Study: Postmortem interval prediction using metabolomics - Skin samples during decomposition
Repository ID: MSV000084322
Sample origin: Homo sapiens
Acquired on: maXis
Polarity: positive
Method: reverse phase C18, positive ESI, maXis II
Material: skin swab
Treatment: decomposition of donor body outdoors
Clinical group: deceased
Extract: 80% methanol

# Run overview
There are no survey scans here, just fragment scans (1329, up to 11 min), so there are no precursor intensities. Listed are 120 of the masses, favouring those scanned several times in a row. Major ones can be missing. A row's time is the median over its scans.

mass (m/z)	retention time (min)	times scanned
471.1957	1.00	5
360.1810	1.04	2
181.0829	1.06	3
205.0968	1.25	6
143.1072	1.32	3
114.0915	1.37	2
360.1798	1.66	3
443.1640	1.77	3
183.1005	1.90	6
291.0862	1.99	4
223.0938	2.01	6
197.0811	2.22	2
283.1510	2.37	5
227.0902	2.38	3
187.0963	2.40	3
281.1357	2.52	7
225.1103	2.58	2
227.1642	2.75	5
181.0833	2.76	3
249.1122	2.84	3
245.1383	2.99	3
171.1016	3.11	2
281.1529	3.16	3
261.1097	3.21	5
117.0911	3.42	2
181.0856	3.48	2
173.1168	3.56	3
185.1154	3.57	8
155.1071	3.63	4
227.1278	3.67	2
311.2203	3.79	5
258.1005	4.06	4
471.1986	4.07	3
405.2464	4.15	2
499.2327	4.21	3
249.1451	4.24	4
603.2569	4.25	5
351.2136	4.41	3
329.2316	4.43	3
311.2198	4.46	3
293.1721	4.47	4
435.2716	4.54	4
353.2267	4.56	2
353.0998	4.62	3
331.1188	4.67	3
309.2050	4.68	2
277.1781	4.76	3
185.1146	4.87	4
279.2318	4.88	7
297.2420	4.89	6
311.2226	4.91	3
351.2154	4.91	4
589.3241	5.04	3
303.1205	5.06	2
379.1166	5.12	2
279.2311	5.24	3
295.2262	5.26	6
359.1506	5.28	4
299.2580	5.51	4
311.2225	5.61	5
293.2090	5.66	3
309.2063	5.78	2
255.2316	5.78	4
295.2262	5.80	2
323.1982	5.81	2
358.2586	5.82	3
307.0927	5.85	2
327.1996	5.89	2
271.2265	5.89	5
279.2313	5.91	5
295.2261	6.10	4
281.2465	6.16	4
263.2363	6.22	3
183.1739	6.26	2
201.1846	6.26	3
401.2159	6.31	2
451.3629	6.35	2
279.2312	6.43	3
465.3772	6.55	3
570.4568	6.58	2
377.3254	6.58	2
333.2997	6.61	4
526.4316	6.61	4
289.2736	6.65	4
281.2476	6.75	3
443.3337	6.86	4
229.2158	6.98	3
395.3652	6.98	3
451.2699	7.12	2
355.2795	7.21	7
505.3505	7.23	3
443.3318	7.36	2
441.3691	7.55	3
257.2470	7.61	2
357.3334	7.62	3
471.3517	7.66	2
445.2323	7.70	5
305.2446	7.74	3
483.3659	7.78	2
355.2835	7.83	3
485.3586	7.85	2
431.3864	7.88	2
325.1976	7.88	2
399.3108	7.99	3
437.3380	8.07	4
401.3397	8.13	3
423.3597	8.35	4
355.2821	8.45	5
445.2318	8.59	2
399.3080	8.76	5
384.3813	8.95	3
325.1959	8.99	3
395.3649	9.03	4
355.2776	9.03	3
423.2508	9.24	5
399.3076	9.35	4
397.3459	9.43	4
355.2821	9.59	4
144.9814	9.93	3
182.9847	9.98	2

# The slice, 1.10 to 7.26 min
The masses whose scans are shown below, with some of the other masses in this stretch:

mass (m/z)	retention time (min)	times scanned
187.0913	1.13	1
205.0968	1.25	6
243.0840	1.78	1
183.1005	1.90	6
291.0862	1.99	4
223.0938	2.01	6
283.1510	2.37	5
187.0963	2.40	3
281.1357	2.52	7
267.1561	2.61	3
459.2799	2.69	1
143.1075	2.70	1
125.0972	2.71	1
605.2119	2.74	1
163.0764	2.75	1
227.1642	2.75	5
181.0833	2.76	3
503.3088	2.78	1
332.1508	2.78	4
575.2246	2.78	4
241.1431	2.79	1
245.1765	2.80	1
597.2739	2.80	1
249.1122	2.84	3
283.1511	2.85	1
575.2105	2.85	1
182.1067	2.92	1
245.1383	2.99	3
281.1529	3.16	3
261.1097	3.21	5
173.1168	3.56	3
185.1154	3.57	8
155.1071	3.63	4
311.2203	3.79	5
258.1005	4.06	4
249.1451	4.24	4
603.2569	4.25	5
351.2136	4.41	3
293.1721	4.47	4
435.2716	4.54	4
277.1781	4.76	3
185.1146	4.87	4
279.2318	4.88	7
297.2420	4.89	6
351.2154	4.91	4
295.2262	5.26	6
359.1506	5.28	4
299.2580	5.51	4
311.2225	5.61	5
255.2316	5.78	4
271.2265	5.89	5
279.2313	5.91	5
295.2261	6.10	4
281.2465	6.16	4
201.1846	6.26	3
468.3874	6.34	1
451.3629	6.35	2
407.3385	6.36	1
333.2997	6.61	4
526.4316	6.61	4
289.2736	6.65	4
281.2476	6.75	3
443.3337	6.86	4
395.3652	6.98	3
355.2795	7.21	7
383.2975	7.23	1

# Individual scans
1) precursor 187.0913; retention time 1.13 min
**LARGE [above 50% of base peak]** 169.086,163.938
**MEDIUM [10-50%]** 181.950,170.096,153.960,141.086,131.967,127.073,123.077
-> Neutral losses: CH2O2 to 141.086, CH2O2 + H2O to 123.077.

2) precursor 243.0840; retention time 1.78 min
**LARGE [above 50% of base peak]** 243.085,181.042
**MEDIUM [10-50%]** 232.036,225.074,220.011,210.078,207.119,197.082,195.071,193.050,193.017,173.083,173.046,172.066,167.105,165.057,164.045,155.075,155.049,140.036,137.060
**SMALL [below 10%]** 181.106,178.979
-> Ion formula probably C11H15O6+. This scan alone may not settle the call. Some main peaks are unassigned, so the spectrum may be mixed.

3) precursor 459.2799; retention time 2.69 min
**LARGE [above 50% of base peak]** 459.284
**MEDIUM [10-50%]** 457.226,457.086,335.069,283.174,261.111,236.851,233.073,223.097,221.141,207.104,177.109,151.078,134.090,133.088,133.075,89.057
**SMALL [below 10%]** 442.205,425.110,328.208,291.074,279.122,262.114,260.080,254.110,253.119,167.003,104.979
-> Ion formula C20H43O11+; adduct and structure open. This scan alone may not settle the call. Some main peaks are unassigned, so the spectrum may be mixed.

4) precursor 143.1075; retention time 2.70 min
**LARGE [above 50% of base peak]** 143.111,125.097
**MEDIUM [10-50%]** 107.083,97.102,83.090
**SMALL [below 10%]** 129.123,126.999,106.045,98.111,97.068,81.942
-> Tentative formulas, best first: C8H15O2+, score 0.82. If right, neutral C8H14O2, [M+H]+. Under C8H15O2+: assigned product ions: 125.097 C8H13O+, 97.102 C7H13+. Neutral losses: H2O to 125.097, CH2O2 to 97.102.

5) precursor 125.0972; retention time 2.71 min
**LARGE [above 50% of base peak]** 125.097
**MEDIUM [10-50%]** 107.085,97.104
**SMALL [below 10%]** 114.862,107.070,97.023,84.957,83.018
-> Ion formula C8H13O+; adduct and structure open. This scan alone may not settle the call.

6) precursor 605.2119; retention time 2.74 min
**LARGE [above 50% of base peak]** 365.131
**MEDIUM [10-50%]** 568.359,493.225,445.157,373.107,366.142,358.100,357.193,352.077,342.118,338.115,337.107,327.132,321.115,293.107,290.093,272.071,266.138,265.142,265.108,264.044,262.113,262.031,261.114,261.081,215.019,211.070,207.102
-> [M+Na]+ of C28H38O13; a weak lead is Lyoniresinol 9'-glucoside, COc1cc(C2c3c(cc(OC)c(O)c3OC)CC(CO)C2COC2OC(CO)C(O)C(O)C2O)cc(OC)c1O or something close to it. This scan alone may not settle the call. (p = 0.50).
Peak formulas, by exact mass:
207.102 C12H15O3+
215.019 C8H7O7+
261.081 C7H17O10+
261.114 C15H17O4+
265.108 C14H17O5+
327.132 C12H23O10+
357.193 C18H29O7+
365.131 C11H25O13+
373.107 C14H22NaO10+

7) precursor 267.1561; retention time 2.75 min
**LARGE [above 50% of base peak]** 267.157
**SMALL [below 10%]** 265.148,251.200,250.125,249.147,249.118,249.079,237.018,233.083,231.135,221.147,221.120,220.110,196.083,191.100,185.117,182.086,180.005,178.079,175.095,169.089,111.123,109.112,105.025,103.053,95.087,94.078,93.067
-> Ion formula probably C15H23O4+. This scan alone may not settle the call.

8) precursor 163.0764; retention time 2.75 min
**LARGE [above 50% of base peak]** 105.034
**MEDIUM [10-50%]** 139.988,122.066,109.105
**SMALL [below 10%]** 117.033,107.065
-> Tentative formulas, best first: C10H11O2+, score 0.32.

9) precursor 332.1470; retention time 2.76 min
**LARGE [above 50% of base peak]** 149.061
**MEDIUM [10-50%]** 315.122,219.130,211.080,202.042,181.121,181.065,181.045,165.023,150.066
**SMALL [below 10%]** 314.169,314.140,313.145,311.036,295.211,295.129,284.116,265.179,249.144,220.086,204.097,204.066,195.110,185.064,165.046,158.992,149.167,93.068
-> Ion formula probably C18H22NO5+. (p = 0.62).
Peak formulas, by exact mass:
149.061 C9H9O2+
181.065 C13H9O+
181.121 C11H17O2+
204.066 C11H10NO3+
314.140 C18H20NO4+ (loss of H2O)
315.122 C18H19O5+ (loss of NH3)

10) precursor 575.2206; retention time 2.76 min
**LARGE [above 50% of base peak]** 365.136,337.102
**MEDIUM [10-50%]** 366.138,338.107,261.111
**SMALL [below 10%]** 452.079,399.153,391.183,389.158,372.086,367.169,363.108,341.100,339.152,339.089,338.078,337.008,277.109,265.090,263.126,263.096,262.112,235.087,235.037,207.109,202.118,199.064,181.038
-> Ion C31H36NaO9+, likely [M+Na]+ of C31H36O9; structure open. (p = 0.75).
Peak formulas, by exact mass:
337.102 C18H18NaO5+

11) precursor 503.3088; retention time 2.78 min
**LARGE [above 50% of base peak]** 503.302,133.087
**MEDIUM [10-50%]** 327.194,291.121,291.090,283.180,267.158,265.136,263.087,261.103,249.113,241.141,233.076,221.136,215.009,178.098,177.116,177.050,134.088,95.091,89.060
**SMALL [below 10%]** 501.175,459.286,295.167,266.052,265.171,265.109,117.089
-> [M+H]+ of C22H46O12, probably undecaethylene glycol, OCCOCCOCCOCCOCCOCCOCCOCCOCCOCCOCCO.

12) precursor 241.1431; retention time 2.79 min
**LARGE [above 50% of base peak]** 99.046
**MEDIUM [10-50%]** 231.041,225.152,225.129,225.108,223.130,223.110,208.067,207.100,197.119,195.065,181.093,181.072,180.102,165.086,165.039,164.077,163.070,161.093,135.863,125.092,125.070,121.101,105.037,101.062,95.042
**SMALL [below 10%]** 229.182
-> Ion formula probably C13H21O4+. This scan alone may not settle the call. Some main peaks are unassigned, so the spectrum may be mixed.

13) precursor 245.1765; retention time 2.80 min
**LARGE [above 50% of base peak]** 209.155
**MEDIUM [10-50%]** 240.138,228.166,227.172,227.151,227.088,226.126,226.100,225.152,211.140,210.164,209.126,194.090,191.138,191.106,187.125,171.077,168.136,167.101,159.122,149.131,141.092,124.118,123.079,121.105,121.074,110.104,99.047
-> Ion formula probably C13H25O4+. This scan alone may not settle the call. Some main peaks are unassigned, so the spectrum may be mixed.

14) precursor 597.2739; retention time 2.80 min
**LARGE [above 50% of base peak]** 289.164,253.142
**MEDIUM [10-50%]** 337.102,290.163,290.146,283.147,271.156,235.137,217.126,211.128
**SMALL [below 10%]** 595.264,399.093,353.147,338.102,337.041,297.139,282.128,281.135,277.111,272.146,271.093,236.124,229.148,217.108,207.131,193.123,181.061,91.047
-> Ion C26H45O15+, likely [M+H]+ of C26H44O15; structure open. (p = 0.85).
Peak formulas, by exact mass:
193.123 C12H17O2+
217.108 C10H17O5+
253.142 C14H21O4+
271.156 C14H23O5+
281.135 C22H17+
283.147 C22H19+
289.164 C14H25O6+
337.041 C11H13O12+
353.147 C14H25O10+

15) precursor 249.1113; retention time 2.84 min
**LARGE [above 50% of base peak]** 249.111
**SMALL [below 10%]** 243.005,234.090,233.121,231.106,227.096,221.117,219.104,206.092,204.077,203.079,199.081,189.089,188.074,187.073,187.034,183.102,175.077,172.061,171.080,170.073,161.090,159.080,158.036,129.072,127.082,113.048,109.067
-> Ion formula C14H17O4+; adduct and structure open.

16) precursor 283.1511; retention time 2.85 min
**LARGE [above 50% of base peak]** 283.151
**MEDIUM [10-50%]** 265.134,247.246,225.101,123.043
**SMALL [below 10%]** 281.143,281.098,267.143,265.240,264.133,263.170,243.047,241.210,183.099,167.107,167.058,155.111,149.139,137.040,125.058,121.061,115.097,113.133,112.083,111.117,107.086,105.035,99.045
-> Ion formula probably C15H23O5+. This scan alone may not settle the call.

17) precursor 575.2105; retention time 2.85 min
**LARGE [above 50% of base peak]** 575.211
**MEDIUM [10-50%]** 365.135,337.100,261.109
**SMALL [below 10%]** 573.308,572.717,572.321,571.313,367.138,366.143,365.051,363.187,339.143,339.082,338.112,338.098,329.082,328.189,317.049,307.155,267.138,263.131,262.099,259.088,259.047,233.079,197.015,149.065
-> Ion formula probably C27H36NaO12+. This scan alone may not settle the call. (p = 0.76).
Peak formulas, by exact mass:
259.047 C10H11O8+
261.109 C13H18NaO4+
339.082 C17H16NaO6+
365.135 C20H22NaO5+
575.211 precursor

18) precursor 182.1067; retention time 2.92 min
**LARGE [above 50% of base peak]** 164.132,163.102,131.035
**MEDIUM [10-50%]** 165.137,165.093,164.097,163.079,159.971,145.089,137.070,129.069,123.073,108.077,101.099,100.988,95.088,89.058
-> Neutral losses: H2O to 164.097.

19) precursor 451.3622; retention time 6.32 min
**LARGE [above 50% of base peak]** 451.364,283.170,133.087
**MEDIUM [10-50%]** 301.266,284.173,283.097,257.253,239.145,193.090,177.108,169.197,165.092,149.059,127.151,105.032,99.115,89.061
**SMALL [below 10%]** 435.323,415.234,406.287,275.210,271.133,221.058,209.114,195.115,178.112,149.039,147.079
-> Ion C24H51O7+, likely [M+H]+ of C24H50O7; structure open.

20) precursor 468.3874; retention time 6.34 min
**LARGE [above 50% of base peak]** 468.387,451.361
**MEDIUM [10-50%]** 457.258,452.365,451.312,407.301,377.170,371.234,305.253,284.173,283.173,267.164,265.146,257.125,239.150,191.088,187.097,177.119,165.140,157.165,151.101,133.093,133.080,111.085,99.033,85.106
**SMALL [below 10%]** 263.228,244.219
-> Comes out with scan 19, and together they fit one molecule, C24H50O7, as [M+H]+ there and [M+NH4]+ here. The ion is then C24H54NO7+.

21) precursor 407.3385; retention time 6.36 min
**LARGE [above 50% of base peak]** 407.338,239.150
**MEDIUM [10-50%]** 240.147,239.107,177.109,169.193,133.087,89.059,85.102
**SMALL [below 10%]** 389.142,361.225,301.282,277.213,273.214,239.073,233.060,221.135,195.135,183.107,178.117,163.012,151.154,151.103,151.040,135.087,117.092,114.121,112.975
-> [M+H]+ of C22H46O6; a weak lead is Laureth-5, CCCCCCCCCCCCOCCOCCOCCOCCOCCO or something close to it.

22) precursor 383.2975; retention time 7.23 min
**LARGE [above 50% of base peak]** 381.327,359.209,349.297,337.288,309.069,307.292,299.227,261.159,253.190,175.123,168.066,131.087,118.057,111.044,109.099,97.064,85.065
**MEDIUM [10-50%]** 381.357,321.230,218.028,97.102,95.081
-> Ion formula probably C22H40NO4+. The selected precursor is its M+1 isotope peak.

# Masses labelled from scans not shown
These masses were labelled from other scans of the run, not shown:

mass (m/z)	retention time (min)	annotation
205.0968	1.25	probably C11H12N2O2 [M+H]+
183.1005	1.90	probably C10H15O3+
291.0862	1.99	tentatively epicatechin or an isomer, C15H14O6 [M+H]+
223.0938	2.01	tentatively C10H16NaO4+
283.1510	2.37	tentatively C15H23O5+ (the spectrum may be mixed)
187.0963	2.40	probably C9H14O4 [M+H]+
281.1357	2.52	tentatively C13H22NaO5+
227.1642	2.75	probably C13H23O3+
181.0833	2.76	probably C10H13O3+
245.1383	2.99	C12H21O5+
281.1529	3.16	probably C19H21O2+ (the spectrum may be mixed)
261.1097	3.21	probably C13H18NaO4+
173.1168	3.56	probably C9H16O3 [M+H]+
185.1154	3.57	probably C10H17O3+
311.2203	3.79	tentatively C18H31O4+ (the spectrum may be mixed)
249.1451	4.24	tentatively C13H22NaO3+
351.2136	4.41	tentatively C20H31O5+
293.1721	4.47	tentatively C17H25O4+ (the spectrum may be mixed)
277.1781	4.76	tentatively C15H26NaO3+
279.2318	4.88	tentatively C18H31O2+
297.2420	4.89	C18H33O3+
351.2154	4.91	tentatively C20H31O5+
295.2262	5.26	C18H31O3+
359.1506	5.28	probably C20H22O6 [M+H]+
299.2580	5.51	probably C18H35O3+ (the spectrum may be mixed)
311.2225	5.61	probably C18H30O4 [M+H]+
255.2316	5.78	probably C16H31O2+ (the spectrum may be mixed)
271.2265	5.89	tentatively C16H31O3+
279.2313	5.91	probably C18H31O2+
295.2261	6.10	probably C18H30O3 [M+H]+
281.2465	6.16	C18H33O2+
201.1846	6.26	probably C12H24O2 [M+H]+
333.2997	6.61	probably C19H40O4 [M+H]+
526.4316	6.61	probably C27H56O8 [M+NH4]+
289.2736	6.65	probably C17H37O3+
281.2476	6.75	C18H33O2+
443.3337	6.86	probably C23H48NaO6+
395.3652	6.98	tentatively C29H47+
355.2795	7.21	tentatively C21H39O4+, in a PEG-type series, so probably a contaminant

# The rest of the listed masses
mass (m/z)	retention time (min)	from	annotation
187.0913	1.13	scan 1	unknown
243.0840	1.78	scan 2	tentatively C11H15O6+ (the spectrum may be mixed)
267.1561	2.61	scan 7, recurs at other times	tentatively C15H23O4+ (perhaps background, or a peak's tail)
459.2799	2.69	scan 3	probably C20H43O11+ (the spectrum may be mixed), in a PEG-type series, so probably a contaminant
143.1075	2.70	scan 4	unknown
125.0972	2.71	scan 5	probably C8H13O+
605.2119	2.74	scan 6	tentatively Lyoniresinol 9'-glucoside or an isomer, C28H38O13 [M+Na]+
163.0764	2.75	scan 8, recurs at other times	unknown (perhaps background, or a peak's tail)
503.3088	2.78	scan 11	likely undecaethylene glycol, C22H46O12 [M+H]+, usually a lab contaminant
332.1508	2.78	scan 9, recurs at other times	tentatively C18H22NO5+ (perhaps background, or a peak's tail)
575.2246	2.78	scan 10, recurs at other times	probably C31H36O9 [M+Na]+ (perhaps background, or a peak's tail)
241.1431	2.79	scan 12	tentatively C13H21O4+ (the spectrum may be mixed)
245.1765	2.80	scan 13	tentatively C13H25O4+ (the spectrum may be mixed)
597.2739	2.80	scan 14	probably C26H44O15 [M+H]+
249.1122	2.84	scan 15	probably C14H17O4+
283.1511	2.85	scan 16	tentatively C15H23O5+
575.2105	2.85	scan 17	tentatively C27H36NaO12+
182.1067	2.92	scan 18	unknown
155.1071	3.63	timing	probably [M+H-H2O]+ of the molecule that gives 173.1168 (C9H16O3)
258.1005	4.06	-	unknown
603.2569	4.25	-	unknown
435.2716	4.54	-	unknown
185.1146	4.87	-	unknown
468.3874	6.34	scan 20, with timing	probably [M+NH4]+ of the molecule that gives 451.3629 (C24H50O7)
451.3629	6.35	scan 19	probably C24H50O7 [M+H]+
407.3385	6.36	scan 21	tentatively Laureth-5 or an isomer, C22H46O6 [M+H]+, usually a lab contaminant
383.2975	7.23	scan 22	perhaps an isotope peak of C22H40NO4+

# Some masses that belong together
- At 3.56 min, 2 masses probably come from one molecule, C9H16O3: 173.1168 [M+H]+ and 155.1071 [M+H-H2O]+.
- At 6.35 min, 2 masses probably come from one molecule, C24H50O7: 451.3629 [M+H]+ and 468.3874 [M+NH4]+.